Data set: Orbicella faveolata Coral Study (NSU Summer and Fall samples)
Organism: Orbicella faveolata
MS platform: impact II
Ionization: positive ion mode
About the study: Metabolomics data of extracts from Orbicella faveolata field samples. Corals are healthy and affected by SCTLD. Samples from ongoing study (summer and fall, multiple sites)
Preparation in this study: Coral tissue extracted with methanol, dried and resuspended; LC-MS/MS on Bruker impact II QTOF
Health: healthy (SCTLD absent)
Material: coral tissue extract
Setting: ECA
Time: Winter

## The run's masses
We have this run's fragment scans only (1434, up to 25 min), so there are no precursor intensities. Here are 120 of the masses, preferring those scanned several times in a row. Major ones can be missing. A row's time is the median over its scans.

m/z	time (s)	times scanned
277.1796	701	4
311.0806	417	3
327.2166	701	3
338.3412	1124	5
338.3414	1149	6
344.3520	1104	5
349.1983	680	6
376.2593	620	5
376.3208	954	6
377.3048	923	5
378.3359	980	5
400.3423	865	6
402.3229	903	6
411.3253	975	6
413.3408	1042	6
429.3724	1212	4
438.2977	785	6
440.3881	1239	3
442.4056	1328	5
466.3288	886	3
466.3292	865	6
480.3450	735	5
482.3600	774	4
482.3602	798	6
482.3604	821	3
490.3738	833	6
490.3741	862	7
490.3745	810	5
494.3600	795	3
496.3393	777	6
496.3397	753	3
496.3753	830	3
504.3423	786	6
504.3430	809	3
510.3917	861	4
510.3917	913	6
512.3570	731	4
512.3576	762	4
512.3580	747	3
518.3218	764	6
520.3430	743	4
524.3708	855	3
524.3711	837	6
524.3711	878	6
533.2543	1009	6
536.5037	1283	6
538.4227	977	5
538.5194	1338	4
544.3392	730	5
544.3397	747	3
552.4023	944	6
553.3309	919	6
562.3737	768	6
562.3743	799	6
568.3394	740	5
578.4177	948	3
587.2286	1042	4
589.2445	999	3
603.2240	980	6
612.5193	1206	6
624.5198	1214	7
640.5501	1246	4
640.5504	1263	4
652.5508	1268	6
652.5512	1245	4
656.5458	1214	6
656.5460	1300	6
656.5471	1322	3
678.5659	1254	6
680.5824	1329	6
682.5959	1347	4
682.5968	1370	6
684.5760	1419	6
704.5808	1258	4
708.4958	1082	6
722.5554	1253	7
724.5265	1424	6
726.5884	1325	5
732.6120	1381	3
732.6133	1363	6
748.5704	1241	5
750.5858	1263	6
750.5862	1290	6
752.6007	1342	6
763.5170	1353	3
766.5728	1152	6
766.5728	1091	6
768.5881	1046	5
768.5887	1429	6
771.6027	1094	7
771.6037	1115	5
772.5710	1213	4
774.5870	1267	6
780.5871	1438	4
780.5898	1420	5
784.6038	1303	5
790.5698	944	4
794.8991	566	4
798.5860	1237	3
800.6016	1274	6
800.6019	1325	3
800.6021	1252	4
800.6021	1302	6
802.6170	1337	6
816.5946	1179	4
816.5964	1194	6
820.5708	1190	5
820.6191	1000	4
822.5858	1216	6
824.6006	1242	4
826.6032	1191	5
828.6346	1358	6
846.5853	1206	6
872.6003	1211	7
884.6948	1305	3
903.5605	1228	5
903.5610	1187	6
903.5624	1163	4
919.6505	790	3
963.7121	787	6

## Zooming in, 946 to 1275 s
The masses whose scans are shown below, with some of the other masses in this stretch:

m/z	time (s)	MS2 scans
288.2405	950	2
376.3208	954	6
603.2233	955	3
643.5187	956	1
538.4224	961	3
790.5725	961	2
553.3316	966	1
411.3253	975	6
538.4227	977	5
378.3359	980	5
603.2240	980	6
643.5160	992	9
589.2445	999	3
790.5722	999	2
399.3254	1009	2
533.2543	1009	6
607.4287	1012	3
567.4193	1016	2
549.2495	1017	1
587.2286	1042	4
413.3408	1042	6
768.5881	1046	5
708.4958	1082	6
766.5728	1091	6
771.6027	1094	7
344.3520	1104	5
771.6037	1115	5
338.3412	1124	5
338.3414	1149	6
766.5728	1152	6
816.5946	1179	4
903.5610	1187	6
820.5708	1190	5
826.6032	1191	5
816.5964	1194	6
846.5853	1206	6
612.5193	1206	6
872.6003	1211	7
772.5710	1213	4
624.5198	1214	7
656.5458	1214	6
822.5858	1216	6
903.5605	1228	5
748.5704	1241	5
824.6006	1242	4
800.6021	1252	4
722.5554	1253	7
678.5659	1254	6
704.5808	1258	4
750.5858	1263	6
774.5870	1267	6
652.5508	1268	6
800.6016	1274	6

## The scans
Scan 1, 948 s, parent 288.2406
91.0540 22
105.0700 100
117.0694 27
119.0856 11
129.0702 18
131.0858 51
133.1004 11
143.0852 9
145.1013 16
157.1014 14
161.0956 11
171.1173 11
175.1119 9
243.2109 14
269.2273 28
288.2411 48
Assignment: Formula: undetermined. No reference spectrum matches.

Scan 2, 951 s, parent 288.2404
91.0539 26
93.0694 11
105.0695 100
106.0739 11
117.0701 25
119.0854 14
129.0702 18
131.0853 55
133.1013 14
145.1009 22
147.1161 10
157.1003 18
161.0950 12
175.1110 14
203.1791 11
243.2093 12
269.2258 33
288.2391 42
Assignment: Low-mass fragments fit 93.0694 C7H9+. Formula: undetermined. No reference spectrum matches.

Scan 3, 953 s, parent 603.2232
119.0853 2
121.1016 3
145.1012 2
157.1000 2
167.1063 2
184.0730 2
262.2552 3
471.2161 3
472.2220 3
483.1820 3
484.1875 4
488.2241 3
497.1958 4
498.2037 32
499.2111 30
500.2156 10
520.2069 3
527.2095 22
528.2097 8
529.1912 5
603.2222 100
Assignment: Tentative composition C35H31N4O6+.

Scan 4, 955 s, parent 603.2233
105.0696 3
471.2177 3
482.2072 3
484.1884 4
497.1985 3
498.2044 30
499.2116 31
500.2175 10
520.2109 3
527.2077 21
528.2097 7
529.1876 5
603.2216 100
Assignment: Tentative composition C35H31N4O6+.

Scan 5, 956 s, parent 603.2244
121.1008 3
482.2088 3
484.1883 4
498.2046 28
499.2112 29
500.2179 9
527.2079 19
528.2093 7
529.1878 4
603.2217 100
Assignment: Tentative composition C35H31N4O6+. (p = 0.57).
Ranked candidates for C35H30N4O6 [M+H]+:
- 0.46 C=CC1=C(C)C2=NC1=CC1=C(C)C3=C(O)C(O)(C(=O)OC)C(=C4N=C(C=c5[nH]c(c(C=C)c5C)=C2)C(C)=C4C=CC(=O)O)C3=N1
- 0.54 something else
Fragment ions:
- 121.1008 C9H13+
- 482.2088 C29H28N3O4+ loss of C6H3NO2
- 527.2079 C33H27N4O3+ loss of C2H4O3
- 529.1878 C32H25N4O4+ loss of C3H6O2
- 603.2217 C35H31N4O6+ (precursor)

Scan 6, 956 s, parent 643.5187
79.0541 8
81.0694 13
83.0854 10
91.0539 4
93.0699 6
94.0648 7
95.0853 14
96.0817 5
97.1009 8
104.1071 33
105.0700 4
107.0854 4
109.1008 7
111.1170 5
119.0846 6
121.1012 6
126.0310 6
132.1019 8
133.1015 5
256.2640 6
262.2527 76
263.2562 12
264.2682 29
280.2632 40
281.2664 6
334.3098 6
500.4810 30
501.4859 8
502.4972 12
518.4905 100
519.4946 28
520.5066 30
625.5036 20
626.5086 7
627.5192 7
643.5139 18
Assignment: Tentative composition C36H72N2O5P+. (p = 0.89).
Fragment ions:
- 79.0541 C6H7+
- 81.0694 C6H9+
- 83.0854 C6H11+
- 93.0699 C7H9+
- 94.0648 C6H8N+
- 95.0853 C7H11+
- 96.0817 C6H10N+
- 97.1009 C7H13+
- 104.1071 C5H14NO+
- 105.0700 C8H9+
- 109.1008 C8H13+
- 111.1170 C8H15+
- 119.0846 C9H11+
- 121.1012 C9H13+
- 126.0310 C2H9NO3P+
- 132.1019 C6H14NO2+
- 133.1015 C10H13+
- 256.2640 C16H34NO+
- 262.2527 C18H32N+
- 264.2682 C18H34N+
- 280.2632 C18H34NO+
- 334.3098 C22H40NO+
- 500.4810 C34H62NO+
- 502.4972 C34H64NO+ loss of C2H8NO4P
- 520.5066 C34H66NO2+ loss of C2H6NO3P
- 643.5139 C36H72N2O5P+ (precursor)

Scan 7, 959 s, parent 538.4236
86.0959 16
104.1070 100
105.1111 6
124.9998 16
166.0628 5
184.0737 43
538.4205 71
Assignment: C28H61NO6P+; most likely C28H60NO6P as [M+H]+. No structure assigned. (p = 0.87). Likely class: Glycerophospholipids.
Fragment ions:
- 86.0959 C5H12N+
- 104.1070 C5H14NO+
- 124.9998 C2H6O4P+
- 166.0628 C5H13NO3P+
- 538.4205 C28H61NO6P+ (precursor)

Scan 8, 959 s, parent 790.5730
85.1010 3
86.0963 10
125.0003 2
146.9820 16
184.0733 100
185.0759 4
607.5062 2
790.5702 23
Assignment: Tentative composition C44H82NNaO7P+. (p = 0.74). Likely class: Glycerophospholipids.
Fragment ions:
- 86.0963 C5H12N+
- 146.9820 C2H5NaO4P+
- 790.5702 C44H82NNaO7P+ (precursor)

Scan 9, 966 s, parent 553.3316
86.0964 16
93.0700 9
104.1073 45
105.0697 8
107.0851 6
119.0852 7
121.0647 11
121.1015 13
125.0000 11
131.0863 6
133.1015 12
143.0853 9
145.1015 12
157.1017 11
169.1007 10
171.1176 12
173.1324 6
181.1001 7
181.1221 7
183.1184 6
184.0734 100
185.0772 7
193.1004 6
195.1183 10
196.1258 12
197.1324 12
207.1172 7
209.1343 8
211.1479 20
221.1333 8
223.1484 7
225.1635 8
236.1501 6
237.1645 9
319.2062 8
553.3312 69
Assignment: Low-mass fragments fit 173.1324 C13H17+, 171.1176 C13H15+, 169.1007 C13H13+, 157.1017 C12H13+, 145.1015 C11H13+, 143.0853 C11H11+, 133.1015 C10H13+, 121.1015 C9H13+, 121.0647 C8H9O+, 119.0852 C9H11+, 107.0851 C8H11+, 105.0697 C8H9+, 104.1073 C5H14NO+, 93.0700 C7H9+, 86.0964 C5H12N+. Commonly read as 104.1073 (choline), though other structures fit. Formula: undetermined. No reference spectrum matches.

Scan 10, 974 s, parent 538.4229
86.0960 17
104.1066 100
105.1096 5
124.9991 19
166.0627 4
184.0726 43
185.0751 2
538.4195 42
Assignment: C28H61NO6P+; most likely C28H60NO6P as [M+H]+. No structure assigned. (p = 0.87). Likely class: Glycerophospholipids.
Fragment ions:
- 86.0960 C5H12N+
- 104.1066 C5H14NO+
- 124.9991 C2H6O4P+
- 538.4195 C28H61NO6P+ (precursor)

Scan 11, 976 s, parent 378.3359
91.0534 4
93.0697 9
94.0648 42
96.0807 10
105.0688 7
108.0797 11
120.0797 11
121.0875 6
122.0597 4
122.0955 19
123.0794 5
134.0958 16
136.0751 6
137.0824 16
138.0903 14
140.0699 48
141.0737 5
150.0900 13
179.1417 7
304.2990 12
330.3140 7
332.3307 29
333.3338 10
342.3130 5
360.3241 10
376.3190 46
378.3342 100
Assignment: Losses from the precursor: CH2O2 to 332.3307. Low-mass fragments fit 137.0824 C6H9N4+, 134.0958 C9H12N+, 96.0807 C6H10N+, 94.0648 C6H8N+, 93.0697 C7H9+. Formula: undetermined. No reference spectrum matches.

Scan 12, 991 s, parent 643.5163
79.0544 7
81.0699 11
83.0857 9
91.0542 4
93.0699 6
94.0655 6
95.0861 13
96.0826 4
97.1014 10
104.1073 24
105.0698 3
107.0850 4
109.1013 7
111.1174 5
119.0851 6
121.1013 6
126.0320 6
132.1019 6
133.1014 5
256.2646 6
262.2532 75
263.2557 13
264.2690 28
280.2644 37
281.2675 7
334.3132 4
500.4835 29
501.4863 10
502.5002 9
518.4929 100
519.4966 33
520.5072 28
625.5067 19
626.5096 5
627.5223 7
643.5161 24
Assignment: Tentatively CCCCCCCCCC=CCCC=CC(O)C(COP(=O)(O)CCN)NC(=O)CCCCCCCCCCCCCCC or a related isomer (C36H71N2O5P, [M+H]+). (p = 0.65).
Fragment ions:
- 79.0544 C6H7+
- 81.0699 C6H9+
- 83.0857 C6H11+
- 91.0542 C7H7+
- 93.0699 C7H9+
- 94.0655 C6H8N+
- 95.0861 C7H11+
- 97.1014 C7H13+
- 104.1073 C5H14NO+
- 109.1013 C8H13+
- 111.1174 C8H15+
- 119.0851 C9H11+
- 121.1013 C9H13+
- 126.0320 C2H9NO3P+
- 132.1019 C6H14NO2+
- 133.1014 C10H13+
- 256.2646 C16H34NO+
- 262.2532 C18H32N+
- 264.2690 C18H34N+
- 280.2644 C18H34NO+
- 500.4835 C34H62NO+
- 502.5002 C34H64NO+ loss of C2H8NO4P
- 518.4929 C34H64NO2+ loss of C2H8NO3P
- 520.5072 C34H66NO2+ loss of C2H6NO3P
- 625.5067 C36H70N2O4P+ loss of H2O
- 643.5161 C36H72N2O5P+ (precursor)

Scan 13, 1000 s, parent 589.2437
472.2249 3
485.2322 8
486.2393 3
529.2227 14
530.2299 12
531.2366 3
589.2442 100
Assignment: Losses from the precursor: C2H4O2 to 529.2227. Tentative formulas, best first: C34H37O9+ 0.47. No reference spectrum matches.

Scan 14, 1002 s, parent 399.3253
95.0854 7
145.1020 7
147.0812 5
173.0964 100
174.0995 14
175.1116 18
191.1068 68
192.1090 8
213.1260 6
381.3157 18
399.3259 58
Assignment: C27H43O2+; most likely C27H42O2 as [M+H]+. No structure assigned. (p = 0.89). Likely class: Steroids and steroid derivatives.
Ranked candidates for C27H42O2 [M+H]+:
- 0.44 CC(C)CCCC(C)C1CCC2C3=C(CCC21C)C1(C)CCC(O)CC1=CC3=O
- 0.06 CC1=C(C=CC2=CCCC3(C)C2CCC3C(C)CCCC(C)C)CC(O)CC1=O
- 0.50 something else
Fragment ions:
- 95.0854 C7H11+
- 145.1020 C11H13+
- 147.0812 C10H11O+
- 173.0964 C12H13O+
- 175.1116 C12H15O+
- 191.1068 C12H15O2+
- 381.3157 C27H41O+ loss of H2O
- 399.3259 C27H43O2+ (precursor)

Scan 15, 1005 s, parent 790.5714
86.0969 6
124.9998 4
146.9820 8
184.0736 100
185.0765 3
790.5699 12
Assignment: Tentative composition C44H82NNaO7P+. (p = 0.74). Likely class: Glycerophospholipids.
Fragment ions:
- 86.0969 C5H12N+
- 146.9820 C2H5NaO4P+
- 790.5699 C44H82NNaO7P+ (precursor)

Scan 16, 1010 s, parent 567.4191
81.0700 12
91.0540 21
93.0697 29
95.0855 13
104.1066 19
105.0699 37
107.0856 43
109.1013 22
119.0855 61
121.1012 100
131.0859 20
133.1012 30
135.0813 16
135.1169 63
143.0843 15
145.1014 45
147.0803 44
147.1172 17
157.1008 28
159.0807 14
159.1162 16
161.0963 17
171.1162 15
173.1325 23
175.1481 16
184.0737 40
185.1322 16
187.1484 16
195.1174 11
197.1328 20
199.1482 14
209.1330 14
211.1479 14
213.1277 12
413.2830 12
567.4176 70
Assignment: Low-mass fragments fit 173.1325 C13H17+, 171.1162 C13H15+, 159.1162 C12H15+, 157.1008 C12H13+, 147.1172 C11H15+, 145.1014 C11H13+, 135.1169 C10H15+, 133.1012 C10H13+, 131.0859 C10H11+, 121.1012 C9H13+, 119.0855 C9H11+, 109.1013 C8H13+, 107.0856 C8H11+, 105.0699 C8H9+, 104.1066 C5H14NO+, 95.0855 C7H11+, 93.0697 C7H9+, 91.0540 C7H7+, 81.0700 C6H9+. Commonly read as 104.1066 (choline), 91.0540 (benzyl or tropylium), though other structures fit. Tentative formulas, best first: C32H59N2O4S+ 0.11. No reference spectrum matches.

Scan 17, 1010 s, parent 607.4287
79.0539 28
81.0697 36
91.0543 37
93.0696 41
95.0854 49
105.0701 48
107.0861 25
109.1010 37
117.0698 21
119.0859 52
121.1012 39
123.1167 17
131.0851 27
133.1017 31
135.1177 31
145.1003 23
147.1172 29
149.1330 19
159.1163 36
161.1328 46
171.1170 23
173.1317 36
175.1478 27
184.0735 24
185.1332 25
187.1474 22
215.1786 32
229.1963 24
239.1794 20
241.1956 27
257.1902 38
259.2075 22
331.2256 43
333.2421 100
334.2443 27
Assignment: Low-mass fragments fit 173.1317 C13H17+, 171.1170 C13H15+, 161.1328 C12H17+, 159.1163 C12H15+, 149.1330 C11H17+, 147.1172 C11H15+, 133.1017 C10H13+, 131.0851 C10H11+, 123.1167 C9H15+, 121.1012 C9H13+, 119.0859 C9H11+, 117.0698 C9H9+, 109.1010 C8H13+, 107.0861 C8H11+, 105.0701 C8H9+, 95.0854 C7H11+, 93.0696 C7H9+, 91.0543 C7H7+, 81.0697 C6H9+, 79.0539 C6H7+. Commonly read as 91.0543 (benzyl or tropylium), though other structures fit. Formula: undetermined. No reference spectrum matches.

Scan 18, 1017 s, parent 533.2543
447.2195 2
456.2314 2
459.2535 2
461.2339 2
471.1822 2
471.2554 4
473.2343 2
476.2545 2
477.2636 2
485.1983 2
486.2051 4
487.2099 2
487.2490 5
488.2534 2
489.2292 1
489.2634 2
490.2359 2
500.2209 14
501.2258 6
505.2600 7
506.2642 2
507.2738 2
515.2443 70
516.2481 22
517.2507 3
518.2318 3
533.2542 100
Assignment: C33H33N4O3+; most likely C33H32N4O3 as [M+H]+. No structure assigned. (p = 0.77). Likely class: Tetrapyrroles and derivatives.
Fragment ions:
- 471.2554 C32H31N4+ loss of CH2O3
- 487.2490 C32H31N4O+ loss of CH2O2
- 500.2209 C32H28N4O2+•
- 505.2600 C32H33N4O2+ loss of CO
- 515.2443 C33H31N4O2+ loss of H2O
- 533.2542 C33H33N4O3+ (precursor)

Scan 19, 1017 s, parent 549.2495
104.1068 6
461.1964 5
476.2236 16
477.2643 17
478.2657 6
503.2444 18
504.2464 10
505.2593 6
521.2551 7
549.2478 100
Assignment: Tentative composition C33H33N4O4+. (p = 0.58).
Ranked candidates for C33H32N4O4 [M+H]+:
- 0.09 C=Cc1c(C)c2cc3nc4c5c6[nH]c(cc7nc(cc1[nH]2)C(C)=C7CC)c(C)c6C(=O)OC5(O)C(=O)CCC4C3C
- 0.05 C=CC1=C(C)c2cc3[nH]c(c4c5[nH]c(cc6nc(cc1n2)C(C)=C6CC)c(C)c5C(=O)OC4=O)C(CCC=O)C3C (in silico)
- 0.86 something else
Fragment ions:
- 104.1068 C5H14NO+
- 461.1964 C29H25N4O2+ loss of C4H8O2
- 476.2236 C32H30NO3+ loss of CH3N3O
- 477.2643 C31H33N4O+ loss of C2O3
- 503.2444 C32H31N4O2+ loss of CH2O2
- 505.2593 C32H33N4O2+ loss of CO2
- 521.2551 C32H33N4O3+ loss of CO
- 549.2478 C33H33N4O4+ (precursor)

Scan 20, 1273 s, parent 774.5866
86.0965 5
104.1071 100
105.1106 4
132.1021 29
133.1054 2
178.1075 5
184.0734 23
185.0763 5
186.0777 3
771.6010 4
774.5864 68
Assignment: C46H80NO8+; most likely C46H79NO8 as [M+H]+. No structure assigned. (p = 0.97). Likely class: Glycerolipids.
Fragment ions:
- 86.0965 C5H12N+
- 104.1071 C5H14NO+
- 132.1021 C6H14NO2+
- 178.1075 C7H16NO4+
- 774.5864 C46H80NO8+ (precursor)

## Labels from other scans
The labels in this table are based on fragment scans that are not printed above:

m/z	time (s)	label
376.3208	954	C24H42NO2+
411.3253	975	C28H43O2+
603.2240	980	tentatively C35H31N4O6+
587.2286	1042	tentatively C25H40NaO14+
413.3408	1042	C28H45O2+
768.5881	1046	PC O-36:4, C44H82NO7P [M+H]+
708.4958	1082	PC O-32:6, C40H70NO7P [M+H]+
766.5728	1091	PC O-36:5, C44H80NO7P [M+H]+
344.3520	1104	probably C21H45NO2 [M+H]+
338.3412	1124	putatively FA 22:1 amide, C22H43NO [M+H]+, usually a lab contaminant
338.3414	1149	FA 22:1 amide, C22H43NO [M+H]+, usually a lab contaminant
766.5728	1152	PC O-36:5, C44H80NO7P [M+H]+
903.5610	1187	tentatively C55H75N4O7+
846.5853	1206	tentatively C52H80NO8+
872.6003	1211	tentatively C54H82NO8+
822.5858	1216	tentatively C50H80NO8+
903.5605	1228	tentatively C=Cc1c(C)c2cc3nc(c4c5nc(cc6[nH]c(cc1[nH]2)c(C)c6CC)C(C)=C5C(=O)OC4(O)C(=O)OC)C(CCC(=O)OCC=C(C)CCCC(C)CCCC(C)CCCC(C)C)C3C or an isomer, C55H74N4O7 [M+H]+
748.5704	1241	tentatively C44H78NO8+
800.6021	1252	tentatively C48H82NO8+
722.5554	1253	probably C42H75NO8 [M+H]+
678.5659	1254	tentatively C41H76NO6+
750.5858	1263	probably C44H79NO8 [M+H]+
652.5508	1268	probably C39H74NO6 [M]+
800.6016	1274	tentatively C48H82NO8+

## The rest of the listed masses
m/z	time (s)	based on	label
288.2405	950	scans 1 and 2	not assigned
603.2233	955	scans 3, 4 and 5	tentatively C35H31N4O6+
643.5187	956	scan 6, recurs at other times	tentatively C36H72N2O5P+ (perhaps background, or a peak's tail)
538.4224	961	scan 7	probably C28H60NO6P [M+H]+
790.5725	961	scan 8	tentatively C44H82NNaO7P+
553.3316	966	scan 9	not assigned
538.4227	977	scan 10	probably C28H60NO6P [M+H]+
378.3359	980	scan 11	not assigned
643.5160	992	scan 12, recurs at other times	tentatively CCCCCCCCCC=CCCC=CC(O)C(COP(=O)(O)CCN)NC(=O)CCCCCCCCCCCCCCC or an isomer, C36H71N2O5P [M+H]+ (perhaps background, or a peak's tail)
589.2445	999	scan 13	not assigned
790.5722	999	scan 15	tentatively C44H82NNaO7P+
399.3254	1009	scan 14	probably C27H42O2 [M+H]+
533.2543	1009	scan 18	probably C33H32N4O3 [M+H]+
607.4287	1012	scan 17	not assigned
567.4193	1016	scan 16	not assigned
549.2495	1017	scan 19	tentatively C33H33N4O4+
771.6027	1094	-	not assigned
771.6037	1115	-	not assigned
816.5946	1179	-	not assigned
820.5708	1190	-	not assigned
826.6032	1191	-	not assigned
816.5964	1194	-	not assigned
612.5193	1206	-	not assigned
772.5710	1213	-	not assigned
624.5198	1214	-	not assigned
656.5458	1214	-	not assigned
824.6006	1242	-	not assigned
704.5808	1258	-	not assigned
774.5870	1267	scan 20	probably C46H79NO8 [M+H]+